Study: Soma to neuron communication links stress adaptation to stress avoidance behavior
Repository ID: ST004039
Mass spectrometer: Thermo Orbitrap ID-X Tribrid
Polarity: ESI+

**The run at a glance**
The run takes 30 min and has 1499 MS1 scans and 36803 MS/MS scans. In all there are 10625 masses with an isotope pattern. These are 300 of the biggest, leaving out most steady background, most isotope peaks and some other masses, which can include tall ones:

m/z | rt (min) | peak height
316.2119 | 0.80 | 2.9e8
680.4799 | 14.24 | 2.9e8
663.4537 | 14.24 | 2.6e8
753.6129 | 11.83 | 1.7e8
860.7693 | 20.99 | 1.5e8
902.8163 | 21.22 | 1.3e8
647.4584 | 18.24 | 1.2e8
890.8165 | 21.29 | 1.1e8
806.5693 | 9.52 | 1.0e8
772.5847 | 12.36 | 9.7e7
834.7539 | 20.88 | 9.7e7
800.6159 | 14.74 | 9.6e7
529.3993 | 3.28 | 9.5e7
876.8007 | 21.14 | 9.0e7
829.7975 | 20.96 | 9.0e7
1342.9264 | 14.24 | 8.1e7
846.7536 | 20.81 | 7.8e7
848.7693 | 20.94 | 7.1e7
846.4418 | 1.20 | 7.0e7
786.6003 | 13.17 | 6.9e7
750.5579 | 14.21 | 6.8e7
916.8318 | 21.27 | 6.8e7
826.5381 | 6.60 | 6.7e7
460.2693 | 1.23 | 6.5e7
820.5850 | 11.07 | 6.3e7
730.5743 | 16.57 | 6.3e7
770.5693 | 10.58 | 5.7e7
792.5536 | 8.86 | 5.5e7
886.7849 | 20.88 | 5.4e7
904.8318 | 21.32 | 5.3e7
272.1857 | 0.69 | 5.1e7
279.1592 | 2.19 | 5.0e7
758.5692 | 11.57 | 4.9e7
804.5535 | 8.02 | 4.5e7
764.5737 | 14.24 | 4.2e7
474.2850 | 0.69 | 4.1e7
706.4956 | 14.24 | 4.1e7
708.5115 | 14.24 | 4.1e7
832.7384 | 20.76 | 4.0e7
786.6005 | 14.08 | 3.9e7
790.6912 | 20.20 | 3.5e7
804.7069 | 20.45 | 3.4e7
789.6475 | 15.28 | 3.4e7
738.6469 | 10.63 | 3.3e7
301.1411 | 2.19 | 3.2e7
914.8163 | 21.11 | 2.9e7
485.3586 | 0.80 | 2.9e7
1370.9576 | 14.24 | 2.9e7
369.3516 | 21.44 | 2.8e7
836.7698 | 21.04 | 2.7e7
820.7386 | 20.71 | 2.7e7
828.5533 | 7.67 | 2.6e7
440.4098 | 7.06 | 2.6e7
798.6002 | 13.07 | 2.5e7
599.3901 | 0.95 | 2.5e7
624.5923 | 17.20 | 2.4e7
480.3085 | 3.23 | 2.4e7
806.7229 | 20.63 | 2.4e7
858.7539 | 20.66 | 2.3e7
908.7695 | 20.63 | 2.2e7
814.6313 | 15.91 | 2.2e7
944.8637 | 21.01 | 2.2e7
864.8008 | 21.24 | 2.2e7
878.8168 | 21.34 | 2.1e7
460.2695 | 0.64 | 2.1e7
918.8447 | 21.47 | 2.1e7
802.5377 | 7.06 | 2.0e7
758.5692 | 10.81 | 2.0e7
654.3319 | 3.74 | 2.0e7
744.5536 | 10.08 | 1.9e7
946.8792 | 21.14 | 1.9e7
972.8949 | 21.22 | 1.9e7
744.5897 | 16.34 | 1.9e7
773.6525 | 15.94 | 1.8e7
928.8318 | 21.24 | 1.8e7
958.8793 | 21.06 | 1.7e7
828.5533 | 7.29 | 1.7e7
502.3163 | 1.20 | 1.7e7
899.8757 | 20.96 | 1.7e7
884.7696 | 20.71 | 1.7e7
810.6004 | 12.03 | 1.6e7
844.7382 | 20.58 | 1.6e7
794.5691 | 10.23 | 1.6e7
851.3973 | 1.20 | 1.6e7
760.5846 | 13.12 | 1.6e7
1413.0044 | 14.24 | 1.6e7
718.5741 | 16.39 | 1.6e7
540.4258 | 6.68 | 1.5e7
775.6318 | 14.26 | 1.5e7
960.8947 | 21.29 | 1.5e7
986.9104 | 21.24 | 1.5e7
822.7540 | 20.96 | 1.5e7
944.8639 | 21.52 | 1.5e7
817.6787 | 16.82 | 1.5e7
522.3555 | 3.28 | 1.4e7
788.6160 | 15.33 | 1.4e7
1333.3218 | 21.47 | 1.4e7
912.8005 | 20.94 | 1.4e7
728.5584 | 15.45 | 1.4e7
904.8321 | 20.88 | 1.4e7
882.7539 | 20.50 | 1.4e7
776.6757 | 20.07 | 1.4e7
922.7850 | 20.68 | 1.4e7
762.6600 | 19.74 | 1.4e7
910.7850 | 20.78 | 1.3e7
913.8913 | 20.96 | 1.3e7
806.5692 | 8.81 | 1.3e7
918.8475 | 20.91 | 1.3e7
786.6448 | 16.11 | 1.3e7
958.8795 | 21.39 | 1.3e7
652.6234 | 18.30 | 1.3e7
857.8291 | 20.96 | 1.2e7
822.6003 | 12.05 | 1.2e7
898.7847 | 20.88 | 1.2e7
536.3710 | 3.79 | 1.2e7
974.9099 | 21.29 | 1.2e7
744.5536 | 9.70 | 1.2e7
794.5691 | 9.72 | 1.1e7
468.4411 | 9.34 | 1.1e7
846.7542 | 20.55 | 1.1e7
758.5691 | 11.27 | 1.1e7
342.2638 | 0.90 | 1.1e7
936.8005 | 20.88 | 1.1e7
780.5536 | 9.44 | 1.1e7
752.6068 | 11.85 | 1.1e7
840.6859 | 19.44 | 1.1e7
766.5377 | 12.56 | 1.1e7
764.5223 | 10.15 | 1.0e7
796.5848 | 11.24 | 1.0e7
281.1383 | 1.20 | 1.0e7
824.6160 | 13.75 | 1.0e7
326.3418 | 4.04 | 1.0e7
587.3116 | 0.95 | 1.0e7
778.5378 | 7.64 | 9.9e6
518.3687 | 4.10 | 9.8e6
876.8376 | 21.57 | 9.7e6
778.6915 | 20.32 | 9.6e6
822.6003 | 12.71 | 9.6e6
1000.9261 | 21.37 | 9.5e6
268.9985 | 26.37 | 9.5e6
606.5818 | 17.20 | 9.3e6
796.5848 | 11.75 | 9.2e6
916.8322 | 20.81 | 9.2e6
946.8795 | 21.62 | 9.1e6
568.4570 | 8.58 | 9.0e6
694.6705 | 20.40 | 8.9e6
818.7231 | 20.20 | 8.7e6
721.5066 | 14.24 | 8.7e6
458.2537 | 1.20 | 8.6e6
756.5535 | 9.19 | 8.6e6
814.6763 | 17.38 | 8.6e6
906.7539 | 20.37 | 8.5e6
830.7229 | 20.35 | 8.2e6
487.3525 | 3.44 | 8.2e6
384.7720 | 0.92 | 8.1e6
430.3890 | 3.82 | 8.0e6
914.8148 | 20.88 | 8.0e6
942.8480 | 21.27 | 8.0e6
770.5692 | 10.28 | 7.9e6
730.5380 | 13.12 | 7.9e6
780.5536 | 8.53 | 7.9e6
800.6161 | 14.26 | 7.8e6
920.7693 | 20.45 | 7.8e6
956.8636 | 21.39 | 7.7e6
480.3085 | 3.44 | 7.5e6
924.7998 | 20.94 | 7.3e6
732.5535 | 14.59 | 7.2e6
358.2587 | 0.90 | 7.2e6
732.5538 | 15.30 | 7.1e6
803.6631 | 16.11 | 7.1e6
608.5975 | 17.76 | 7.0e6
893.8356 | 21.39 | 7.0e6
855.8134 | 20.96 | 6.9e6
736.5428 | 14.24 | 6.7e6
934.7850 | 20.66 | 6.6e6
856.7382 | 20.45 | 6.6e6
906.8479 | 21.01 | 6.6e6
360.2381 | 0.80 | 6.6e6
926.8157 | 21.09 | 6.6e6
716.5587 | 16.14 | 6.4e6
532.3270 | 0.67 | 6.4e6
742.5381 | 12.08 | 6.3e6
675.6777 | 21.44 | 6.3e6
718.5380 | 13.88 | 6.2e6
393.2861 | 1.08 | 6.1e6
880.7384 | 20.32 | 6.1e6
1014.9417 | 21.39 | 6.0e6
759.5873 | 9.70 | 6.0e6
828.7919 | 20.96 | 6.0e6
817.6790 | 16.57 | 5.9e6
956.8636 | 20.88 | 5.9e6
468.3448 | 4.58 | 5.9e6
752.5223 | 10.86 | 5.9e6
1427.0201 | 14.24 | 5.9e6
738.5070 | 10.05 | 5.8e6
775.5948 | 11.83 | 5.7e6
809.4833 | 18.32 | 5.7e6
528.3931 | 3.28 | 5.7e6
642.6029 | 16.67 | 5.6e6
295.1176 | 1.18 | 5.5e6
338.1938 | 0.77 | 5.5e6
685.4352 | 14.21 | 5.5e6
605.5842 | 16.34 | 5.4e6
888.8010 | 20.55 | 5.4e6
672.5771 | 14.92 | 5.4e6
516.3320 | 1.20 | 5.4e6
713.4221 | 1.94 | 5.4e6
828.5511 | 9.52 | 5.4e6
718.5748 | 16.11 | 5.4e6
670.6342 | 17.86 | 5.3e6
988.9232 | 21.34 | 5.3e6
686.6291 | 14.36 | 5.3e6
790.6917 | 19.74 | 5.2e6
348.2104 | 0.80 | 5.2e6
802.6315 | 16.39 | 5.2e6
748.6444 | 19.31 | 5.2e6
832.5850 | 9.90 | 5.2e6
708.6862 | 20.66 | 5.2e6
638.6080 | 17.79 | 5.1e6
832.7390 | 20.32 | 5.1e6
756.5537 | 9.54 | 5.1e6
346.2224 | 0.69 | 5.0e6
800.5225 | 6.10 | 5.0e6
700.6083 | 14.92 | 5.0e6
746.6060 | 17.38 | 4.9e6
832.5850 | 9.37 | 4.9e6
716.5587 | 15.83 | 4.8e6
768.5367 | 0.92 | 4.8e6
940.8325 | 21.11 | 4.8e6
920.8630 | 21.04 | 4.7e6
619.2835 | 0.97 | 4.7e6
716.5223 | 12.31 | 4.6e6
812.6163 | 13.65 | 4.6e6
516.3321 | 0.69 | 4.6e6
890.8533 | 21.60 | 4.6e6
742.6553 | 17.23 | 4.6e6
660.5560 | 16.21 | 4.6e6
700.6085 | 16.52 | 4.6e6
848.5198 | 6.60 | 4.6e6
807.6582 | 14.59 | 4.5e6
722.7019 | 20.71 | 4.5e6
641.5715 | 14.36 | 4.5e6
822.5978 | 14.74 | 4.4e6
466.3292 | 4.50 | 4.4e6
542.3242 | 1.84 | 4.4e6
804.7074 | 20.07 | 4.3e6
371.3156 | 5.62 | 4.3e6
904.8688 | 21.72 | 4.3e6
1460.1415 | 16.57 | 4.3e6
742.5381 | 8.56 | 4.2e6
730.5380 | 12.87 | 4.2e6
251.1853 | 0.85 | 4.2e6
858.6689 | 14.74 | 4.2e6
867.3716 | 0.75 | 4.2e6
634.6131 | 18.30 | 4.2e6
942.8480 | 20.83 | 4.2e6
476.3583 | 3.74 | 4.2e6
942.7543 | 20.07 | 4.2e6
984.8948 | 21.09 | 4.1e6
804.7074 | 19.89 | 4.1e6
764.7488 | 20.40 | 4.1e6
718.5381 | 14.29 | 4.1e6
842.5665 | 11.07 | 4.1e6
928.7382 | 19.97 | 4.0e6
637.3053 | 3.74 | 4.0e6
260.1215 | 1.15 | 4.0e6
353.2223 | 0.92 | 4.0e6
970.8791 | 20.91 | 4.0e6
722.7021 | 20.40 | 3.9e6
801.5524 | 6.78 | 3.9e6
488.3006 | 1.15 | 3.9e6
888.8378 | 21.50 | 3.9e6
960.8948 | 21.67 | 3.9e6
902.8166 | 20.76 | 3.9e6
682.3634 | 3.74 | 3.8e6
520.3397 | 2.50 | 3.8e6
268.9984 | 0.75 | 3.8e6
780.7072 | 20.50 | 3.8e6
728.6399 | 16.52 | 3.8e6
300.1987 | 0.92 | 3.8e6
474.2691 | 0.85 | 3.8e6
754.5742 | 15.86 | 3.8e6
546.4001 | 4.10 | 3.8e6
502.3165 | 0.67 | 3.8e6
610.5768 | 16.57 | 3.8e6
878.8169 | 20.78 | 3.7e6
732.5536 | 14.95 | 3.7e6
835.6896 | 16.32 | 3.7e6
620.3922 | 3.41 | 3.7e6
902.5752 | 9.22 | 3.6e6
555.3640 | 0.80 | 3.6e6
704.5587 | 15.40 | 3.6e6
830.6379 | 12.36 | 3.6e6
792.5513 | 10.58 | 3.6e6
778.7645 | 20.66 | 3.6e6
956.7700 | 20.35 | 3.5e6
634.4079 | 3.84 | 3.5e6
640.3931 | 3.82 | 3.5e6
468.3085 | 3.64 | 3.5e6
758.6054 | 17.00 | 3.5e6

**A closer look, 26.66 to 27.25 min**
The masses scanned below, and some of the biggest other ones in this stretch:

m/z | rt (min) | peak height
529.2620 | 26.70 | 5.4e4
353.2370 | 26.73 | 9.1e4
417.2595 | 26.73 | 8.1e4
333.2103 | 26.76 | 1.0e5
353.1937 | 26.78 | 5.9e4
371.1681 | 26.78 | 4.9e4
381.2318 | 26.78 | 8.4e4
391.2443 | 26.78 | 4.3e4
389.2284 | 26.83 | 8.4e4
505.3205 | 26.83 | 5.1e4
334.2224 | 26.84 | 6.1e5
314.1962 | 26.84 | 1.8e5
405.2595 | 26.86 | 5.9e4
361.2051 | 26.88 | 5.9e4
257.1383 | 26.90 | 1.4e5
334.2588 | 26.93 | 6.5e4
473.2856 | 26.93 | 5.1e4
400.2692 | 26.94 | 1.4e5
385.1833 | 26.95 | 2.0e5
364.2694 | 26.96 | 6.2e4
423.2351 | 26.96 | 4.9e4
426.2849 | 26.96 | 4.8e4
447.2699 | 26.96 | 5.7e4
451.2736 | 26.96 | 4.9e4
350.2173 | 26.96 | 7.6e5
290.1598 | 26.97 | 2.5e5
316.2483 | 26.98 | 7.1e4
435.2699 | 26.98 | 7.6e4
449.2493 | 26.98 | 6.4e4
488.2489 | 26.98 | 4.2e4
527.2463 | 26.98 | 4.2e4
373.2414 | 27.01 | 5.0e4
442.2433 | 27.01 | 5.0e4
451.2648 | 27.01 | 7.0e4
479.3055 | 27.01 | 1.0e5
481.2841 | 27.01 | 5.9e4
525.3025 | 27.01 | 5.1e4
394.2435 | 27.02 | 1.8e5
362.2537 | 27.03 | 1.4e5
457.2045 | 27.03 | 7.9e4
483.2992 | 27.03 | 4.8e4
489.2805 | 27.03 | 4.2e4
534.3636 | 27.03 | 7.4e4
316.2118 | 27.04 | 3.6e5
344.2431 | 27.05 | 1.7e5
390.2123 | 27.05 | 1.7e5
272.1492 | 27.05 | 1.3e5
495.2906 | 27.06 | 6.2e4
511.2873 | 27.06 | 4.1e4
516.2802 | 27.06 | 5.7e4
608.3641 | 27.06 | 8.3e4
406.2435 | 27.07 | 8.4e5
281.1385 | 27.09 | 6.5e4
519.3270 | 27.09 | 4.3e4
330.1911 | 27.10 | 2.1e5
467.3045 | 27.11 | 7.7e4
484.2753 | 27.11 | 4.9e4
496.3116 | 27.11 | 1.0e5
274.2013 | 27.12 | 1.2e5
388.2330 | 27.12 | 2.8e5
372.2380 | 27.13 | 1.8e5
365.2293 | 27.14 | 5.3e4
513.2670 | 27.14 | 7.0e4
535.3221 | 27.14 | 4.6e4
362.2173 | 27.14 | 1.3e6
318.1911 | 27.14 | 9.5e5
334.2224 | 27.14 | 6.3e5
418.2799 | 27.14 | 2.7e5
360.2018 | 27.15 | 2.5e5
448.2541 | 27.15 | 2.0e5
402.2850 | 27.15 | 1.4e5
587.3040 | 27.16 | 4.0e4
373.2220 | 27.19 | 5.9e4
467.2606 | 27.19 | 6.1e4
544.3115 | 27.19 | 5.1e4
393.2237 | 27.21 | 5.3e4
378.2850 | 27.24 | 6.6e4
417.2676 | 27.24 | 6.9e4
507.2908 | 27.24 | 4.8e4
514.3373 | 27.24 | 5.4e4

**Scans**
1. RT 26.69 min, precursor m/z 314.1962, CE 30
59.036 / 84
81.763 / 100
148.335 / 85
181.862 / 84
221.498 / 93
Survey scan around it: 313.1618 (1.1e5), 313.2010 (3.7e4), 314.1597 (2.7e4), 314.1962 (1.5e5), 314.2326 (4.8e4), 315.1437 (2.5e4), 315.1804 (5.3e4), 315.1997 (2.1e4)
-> Tentative composition C16H28NO5+. This ion alone may not settle the call. Much of the strong signal is not assigned to this ion.

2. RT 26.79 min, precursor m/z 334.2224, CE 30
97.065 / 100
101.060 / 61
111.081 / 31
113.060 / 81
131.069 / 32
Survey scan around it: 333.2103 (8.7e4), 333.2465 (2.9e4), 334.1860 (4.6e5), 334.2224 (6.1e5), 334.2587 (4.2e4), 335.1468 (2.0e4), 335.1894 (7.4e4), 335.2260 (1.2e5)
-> Ion formula C16H32NO6+; adduct and structure open.
Assigned peaks:
  m/z 131.069 C6H11O3+
  m/z 113.060 C6H9O2+
  m/z 111.081 C7H11O+
  m/z 101.060 C5H9O2+
  m/z 97.065 C6H9O+

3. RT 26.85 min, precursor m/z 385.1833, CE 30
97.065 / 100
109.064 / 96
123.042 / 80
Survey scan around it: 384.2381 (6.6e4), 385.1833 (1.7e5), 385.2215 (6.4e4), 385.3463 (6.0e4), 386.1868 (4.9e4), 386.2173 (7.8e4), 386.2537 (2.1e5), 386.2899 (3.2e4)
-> Likely formula C17H30O8 ([M+Na]+, ion C17H30NaO8+). This ion alone may not settle the call.
Assigned peaks:
  m/z 123.042 C5H8NaO2+
  m/z 109.064 C7H9O+
  m/z 97.065 C6H9O+

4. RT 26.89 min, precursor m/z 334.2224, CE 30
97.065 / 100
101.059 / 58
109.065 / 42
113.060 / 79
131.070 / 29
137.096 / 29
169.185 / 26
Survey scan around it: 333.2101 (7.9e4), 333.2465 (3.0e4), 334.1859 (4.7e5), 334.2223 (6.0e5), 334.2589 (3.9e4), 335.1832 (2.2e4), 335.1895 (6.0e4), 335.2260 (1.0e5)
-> Ion formula C16H32NO6+; adduct and structure open.
Assigned peaks:
  m/z 137.096 C9H13O+
  m/z 131.070 C6H11O3+
  m/z 113.060 C6H9O2+
  m/z 109.065 C7H9O+
  m/z 101.059 C5H9O2+
  m/z 97.065 C6H9O+

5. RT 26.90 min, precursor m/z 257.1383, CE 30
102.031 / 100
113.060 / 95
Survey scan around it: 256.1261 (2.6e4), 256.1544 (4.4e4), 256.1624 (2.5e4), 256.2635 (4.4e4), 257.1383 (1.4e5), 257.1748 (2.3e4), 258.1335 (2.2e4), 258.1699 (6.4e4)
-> Ion formula C13H21O5+; adduct and structure open. This ion alone may not settle the call.
Assigned peaks:
  m/z 113.060 C6H9O2+

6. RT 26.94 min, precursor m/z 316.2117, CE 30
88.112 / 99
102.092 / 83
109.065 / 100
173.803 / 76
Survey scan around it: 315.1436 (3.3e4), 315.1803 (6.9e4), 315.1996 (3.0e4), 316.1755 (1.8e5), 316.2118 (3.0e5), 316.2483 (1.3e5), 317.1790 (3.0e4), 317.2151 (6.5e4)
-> Ion formula C16H30NO5+; adduct and structure open.
Assigned peaks:
  m/z 109.065 C7H9O+
  m/z 102.092 C5H12NO+
  m/z 88.112 C5H14N+

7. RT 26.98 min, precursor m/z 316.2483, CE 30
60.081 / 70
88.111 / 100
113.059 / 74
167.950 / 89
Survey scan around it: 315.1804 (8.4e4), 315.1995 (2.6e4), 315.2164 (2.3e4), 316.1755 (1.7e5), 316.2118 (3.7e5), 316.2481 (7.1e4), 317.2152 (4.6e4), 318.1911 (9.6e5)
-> Ion formula C17H34NO4+; adduct and structure open.
Assigned peaks:
  m/z 113.059 C6H9O2+
  m/z 88.111 C5H14N+
  m/z 60.081 C3H10N+

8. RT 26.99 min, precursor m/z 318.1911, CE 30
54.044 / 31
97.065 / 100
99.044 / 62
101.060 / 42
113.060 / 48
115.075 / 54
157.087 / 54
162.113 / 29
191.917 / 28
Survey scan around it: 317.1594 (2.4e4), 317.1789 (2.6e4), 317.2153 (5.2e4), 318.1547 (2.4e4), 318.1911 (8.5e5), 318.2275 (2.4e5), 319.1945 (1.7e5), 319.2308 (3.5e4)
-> Ion formula C15H28NO6+; adduct and structure open.
Assigned peaks:
  m/z 162.113 C7H16NO3+
  m/z 157.087 C8H13O3+
  m/z 115.075 C6H11O2+
  m/z 113.060 C6H9O2+
  m/z 101.060 C5H9O2+
  m/z 99.044 C5H7O2+
  m/z 97.065 C6H9O+

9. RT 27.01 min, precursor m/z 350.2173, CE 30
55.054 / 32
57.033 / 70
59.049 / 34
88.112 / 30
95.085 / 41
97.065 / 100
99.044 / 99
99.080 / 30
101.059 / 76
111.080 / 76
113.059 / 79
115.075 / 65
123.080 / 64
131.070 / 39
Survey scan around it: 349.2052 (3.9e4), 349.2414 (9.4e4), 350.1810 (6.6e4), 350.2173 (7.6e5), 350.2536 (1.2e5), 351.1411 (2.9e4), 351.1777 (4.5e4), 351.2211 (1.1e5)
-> Ion formula C16H32NO7+; adduct and structure open.
Assigned peaks:
  m/z 131.070 C6H11O3+
  m/z 123.080 C8H11O+
  m/z 115.075 C6H11O2+
  m/z 113.059 C6H9O2+
  m/z 111.080 C7H11O+
  m/z 101.059 C5H9O2+
  m/z 99.080 C6H11O+
  m/z 99.044 C5H7O2+
  m/z 97.065 C6H9O+
  m/z 95.085 C7H11+
  m/z 59.049 C3H7O+
  m/z 57.033 C3H5O+
  m/z 55.054 C4H7+

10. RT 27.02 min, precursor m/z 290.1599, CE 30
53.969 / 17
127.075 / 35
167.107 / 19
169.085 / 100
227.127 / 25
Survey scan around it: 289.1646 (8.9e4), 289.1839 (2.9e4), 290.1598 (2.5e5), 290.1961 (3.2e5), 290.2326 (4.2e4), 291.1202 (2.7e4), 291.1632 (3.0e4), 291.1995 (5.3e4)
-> Ion formula C13H24NO6+; adduct and structure open.
Ranked candidates for C13H23NO6 [M+H]+:
  diethyl 2-[(2S)-4-methyl-1-nitropentan-2-yl]propanedioate, CCOC(=O)C(C(=O)OCC)C(CC(C)C)C[N+](=O)[O-] 18%
  something else 82%
Assigned peaks:
  m/z 227.127 C12H19O4+ loss of CH5NO2
  m/z 169.085 C9H13O3+
  m/z 167.107 C10H15O2+
  m/z 127.075 C7H11O2+

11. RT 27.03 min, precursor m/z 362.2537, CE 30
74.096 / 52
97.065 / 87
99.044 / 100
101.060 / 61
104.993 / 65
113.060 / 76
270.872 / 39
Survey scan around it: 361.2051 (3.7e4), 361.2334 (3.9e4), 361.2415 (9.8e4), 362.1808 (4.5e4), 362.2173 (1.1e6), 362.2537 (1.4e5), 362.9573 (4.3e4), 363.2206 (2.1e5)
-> Ion formula C18H36NO6+; adduct and structure open.
Assigned peaks:
  m/z 113.060 C6H9O2+
  m/z 101.060 C5H9O2+
  m/z 99.044 C5H7O2+
  m/z 97.065 C6H9O+
  m/z 74.096 C4H12N+

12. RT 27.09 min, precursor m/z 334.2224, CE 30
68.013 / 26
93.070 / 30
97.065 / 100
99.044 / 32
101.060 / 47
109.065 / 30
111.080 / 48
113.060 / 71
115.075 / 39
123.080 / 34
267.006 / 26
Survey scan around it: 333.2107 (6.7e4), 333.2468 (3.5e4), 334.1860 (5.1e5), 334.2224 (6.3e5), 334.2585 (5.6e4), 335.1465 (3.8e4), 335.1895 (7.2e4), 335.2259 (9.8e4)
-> Ion formula C16H32NO6+; adduct and structure open.
Assigned peaks:
  m/z 123.080 C8H11O+
  m/z 115.075 C6H11O2+
  m/z 113.060 C6H9O2+
  m/z 111.080 C7H11O+
  m/z 109.065 C7H9O+
  m/z 101.060 C5H9O2+
  m/z 99.044 C5H7O2+
  m/z 97.065 C6H9O+
  m/z 93.070 C7H9+

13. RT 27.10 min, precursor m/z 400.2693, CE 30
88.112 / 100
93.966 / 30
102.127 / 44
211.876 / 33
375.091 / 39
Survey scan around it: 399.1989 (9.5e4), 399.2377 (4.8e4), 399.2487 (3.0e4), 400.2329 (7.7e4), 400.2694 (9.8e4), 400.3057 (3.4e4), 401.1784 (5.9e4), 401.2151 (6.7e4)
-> Ion formula C21H38NO6+; adduct and structure open.
Assigned peaks:
  m/z 102.127 C6H16N+
  m/z 88.112 C5H14N+

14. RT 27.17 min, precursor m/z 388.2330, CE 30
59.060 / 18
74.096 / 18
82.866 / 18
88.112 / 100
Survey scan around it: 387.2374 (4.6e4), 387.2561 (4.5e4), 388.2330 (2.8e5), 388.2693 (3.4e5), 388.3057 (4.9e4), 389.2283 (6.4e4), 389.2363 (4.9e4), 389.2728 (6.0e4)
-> Tentative composition C19H34NO7+. This scan alone may not settle the call. The spectrum may be mixed.
Assigned peaks:
  m/z 88.112 C5H14N+
  m/z 74.096 C4H12N+

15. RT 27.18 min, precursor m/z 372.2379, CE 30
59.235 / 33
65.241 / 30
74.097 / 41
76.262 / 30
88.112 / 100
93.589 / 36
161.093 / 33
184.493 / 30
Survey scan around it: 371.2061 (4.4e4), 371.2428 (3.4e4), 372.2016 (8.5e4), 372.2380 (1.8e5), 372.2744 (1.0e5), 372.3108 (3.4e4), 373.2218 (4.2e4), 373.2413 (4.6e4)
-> Tentative composition C19H34NO6+. This scan alone may not settle the call. Much of the strong signal is not assigned to this ion. The spectrum may be mixed.

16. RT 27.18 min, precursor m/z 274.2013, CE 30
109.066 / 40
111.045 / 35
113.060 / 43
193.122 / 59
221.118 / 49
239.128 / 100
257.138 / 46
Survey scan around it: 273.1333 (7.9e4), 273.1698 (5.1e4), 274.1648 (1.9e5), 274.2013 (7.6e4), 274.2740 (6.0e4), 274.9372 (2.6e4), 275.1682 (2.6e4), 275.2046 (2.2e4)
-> Tentative composition C14H28NO4+. This scan alone may not settle the call. The spectrum may be mixed.

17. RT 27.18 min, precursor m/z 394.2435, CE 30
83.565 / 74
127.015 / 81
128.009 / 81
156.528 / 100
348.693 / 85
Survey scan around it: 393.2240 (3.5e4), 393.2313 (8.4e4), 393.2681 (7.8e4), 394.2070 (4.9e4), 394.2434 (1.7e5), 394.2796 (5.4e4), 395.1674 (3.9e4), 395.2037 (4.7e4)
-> Tentative composition C18H36NO8+. This ion alone may not settle the call. Much of the strong signal is not assigned to this ion.

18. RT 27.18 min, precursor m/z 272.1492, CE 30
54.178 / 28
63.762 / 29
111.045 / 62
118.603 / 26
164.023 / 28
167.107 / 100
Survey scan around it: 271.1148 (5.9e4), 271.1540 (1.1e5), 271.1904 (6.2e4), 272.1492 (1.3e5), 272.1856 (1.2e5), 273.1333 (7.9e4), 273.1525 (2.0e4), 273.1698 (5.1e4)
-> Tentative composition C13H22NO5+. The spectrum may be mixed.
Assigned peaks:
  m/z 167.107 C10H15O2+
  m/z 111.045 C6H7O2+

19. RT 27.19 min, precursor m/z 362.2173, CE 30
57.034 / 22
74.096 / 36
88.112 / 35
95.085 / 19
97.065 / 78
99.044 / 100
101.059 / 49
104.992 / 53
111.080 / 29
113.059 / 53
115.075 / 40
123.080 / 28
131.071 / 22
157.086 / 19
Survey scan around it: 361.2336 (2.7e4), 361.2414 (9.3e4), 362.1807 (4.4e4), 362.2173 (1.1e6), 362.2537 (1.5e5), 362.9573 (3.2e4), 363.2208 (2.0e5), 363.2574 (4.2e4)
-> Tentative composition C17H32NO7+.
Assigned peaks:
  m/z 157.086 C8H13O3+
  m/z 131.071 C6H11O3+
  m/z 123.080 C8H11O+
  m/z 115.075 C6H11O2+
  m/z 113.059 C6H9O2+
  m/z 111.080 C7H11O+
  m/z 101.059 C5H9O2+
  m/z 99.044 C5H7O2+
  m/z 97.065 C6H9O+
  m/z 95.085 C7H11+
  m/z 57.034 C3H5O+

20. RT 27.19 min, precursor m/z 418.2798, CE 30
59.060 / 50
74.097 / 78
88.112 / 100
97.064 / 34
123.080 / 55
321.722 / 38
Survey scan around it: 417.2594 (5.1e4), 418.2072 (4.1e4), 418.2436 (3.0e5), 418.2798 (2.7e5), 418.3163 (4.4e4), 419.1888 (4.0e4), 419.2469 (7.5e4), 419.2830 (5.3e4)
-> Tentative composition C21H40NO7+. This scan alone may not settle the call. The spectrum may be mixed.
Assigned peaks:
  m/z 123.080 C8H11O+
  m/z 97.064 C6H9O+
  m/z 88.112 C5H14N+
  m/z 74.097 C4H12N+

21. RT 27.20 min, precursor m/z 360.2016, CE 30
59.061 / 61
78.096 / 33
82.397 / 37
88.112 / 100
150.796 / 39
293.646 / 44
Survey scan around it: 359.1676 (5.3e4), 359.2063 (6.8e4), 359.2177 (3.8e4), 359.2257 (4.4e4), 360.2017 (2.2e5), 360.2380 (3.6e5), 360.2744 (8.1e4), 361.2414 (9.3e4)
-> Tentative composition C17H30NO7+. This scan alone may not settle the call. Much of the strong signal is not assigned to this ion. The spectrum may be mixed.

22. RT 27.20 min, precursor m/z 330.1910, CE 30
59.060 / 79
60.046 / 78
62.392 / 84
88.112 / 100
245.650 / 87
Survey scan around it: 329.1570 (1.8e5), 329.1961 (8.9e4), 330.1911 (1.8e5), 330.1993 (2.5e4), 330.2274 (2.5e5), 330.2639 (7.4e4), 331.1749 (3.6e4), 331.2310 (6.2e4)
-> Tentative composition C16H28NO6+. This scan alone may not settle the call. Much of the strong signal is not assigned to this ion. The spectrum may be mixed.

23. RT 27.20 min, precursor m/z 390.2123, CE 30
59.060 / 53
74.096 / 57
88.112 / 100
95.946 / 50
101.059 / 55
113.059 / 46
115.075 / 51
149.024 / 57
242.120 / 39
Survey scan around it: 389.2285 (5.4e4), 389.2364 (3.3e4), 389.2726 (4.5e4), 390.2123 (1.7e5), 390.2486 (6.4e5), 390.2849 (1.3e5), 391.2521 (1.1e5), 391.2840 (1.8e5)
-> Tentative composition C18H32NO8+. This scan alone may not settle the call. The spectrum may be mixed.
Assigned peaks:
  m/z 115.075 C6H11O2+
  m/z 113.059 C6H9O2+
  m/z 101.059 C5H9O2+

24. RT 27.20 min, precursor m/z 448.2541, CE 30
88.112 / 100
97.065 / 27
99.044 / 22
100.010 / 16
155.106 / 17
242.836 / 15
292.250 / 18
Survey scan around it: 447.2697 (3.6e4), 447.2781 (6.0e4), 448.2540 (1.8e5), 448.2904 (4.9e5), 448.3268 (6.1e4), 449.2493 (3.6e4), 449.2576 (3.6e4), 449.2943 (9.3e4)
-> Low-mass fragments fit 99.044 C5H7O2+, 97.065 C6H9O+, 88.112 C5H14N+. No confident formula. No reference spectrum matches. The spectrum may be mixed.

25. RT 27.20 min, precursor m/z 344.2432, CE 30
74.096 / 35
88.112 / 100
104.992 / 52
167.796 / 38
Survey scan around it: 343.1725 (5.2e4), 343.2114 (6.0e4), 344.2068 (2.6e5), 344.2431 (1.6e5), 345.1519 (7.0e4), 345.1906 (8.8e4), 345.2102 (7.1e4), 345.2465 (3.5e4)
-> Tentative composition C18H34NO5+. This scan alone may not settle the call. The spectrum may be mixed.
Assigned peaks:
  m/z 88.112 C5H14N+
  m/z 74.096 C4H12N+

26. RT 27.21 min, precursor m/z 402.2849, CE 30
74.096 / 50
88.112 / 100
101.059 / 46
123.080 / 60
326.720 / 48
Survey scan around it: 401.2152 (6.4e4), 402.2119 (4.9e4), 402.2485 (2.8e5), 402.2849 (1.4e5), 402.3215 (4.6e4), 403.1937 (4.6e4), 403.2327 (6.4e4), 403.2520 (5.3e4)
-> Tentative composition C21H40NO6+. The spectrum may be mixed.
Assigned peaks:
  m/z 123.080 C8H11O+
  m/z 101.059 C5H9O2+
  m/z 88.112 C5H14N+
  m/z 74.096 C4H12N+

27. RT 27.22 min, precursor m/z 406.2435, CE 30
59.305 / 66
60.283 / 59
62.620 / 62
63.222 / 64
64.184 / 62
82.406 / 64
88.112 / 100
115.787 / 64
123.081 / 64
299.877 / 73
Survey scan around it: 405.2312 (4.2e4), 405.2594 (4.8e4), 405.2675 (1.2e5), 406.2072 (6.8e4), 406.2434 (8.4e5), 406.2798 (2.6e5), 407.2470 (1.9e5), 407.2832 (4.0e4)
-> Tentative composition C19H36NO8+. This scan alone may not settle the call. Much of the strong signal is not assigned to this ion.

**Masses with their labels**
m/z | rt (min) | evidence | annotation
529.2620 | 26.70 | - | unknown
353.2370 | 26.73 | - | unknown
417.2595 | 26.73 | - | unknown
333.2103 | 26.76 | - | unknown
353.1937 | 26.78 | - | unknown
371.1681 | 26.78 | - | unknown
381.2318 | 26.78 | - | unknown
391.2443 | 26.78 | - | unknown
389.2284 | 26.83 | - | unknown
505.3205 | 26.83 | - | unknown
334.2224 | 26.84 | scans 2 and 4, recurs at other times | C16H32NO6+ (perhaps background, or a peak's tail)
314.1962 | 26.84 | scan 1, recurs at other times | tentatively C16H28NO5+ (the spectrum may be mixed) (perhaps background, or a peak's tail)
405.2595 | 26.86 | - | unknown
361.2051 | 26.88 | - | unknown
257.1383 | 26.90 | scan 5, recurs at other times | probably C13H21O5+ (perhaps background, or a peak's tail)
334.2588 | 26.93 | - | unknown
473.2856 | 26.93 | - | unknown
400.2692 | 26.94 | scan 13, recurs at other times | C21H38NO6+ (perhaps background, or a peak's tail)
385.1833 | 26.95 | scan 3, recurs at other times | probably C17H30O8 [M+Na]+ (perhaps background, or a peak's tail)
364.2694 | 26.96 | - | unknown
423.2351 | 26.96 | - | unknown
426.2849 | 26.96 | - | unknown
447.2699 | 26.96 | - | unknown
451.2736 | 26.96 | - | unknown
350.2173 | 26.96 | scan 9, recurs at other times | C16H32NO7+ (perhaps background, or a peak's tail)
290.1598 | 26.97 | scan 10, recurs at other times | C13H24NO6+ (perhaps background, or a peak's tail)
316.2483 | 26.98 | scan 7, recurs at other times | C17H34NO4+ (perhaps background, or a peak's tail)
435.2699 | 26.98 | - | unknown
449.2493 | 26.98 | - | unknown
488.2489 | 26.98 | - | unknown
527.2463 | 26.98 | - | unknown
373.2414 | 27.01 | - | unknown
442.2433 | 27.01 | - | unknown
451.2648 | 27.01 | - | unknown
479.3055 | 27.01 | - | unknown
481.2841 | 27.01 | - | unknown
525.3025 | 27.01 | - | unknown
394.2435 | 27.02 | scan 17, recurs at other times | tentatively C18H36NO8+ (the spectrum may be mixed) (perhaps background, or a peak's tail)
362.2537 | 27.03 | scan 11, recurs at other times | C18H36NO6+ (perhaps background, or a peak's tail)
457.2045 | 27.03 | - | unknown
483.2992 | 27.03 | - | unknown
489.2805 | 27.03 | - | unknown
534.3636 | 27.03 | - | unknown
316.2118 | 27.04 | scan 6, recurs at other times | C16H30NO5+ (perhaps background, or a peak's tail)
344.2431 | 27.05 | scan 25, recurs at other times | tentatively C18H34NO5+ (the spectrum may be mixed) (perhaps background, or a peak's tail)
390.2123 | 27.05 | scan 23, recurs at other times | tentatively C18H32NO8+ (the spectrum may be mixed) (perhaps background, or a peak's tail)
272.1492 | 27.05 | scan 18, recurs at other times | tentatively C13H22NO5+ (the spectrum may be mixed) (perhaps background, or a peak's tail)
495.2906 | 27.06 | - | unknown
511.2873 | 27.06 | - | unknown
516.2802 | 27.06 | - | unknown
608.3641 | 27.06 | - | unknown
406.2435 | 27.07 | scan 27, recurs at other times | tentatively C19H36NO8+ (the spectrum may be mixed) (perhaps background, or a peak's tail)
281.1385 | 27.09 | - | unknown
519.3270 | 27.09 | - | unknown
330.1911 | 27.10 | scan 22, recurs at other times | tentatively C16H28NO6+ (the spectrum may be mixed) (perhaps background, or a peak's tail)
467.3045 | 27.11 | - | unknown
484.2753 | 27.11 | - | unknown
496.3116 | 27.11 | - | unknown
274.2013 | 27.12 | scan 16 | tentatively C14H28NO4+ (the spectrum may be mixed)
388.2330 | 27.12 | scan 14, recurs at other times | tentatively C19H34NO7+ (the spectrum may be mixed) (perhaps background, or a peak's tail)
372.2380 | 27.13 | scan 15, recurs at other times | tentatively C19H34NO6+ (the spectrum may be mixed) (perhaps background, or a peak's tail)
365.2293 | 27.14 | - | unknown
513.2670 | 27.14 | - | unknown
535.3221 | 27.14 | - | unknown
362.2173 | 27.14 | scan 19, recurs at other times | tentatively C17H32NO7+ (perhaps background, or a peak's tail)
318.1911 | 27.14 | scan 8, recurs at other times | C15H28NO6+ (perhaps background, or a peak's tail)
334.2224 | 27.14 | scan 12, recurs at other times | C16H32NO6+ (perhaps background, or a peak's tail)
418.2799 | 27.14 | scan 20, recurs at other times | tentatively C21H40NO7+ (the spectrum may be mixed) (perhaps background, or a peak's tail)
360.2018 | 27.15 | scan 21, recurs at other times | tentatively C17H30NO7+ (the spectrum may be mixed) (perhaps background, or a peak's tail)
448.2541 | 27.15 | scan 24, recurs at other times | unknown (perhaps background, or a peak's tail)
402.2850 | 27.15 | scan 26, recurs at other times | tentatively C21H40NO6+ (the spectrum may be mixed) (perhaps background, or a peak's tail)
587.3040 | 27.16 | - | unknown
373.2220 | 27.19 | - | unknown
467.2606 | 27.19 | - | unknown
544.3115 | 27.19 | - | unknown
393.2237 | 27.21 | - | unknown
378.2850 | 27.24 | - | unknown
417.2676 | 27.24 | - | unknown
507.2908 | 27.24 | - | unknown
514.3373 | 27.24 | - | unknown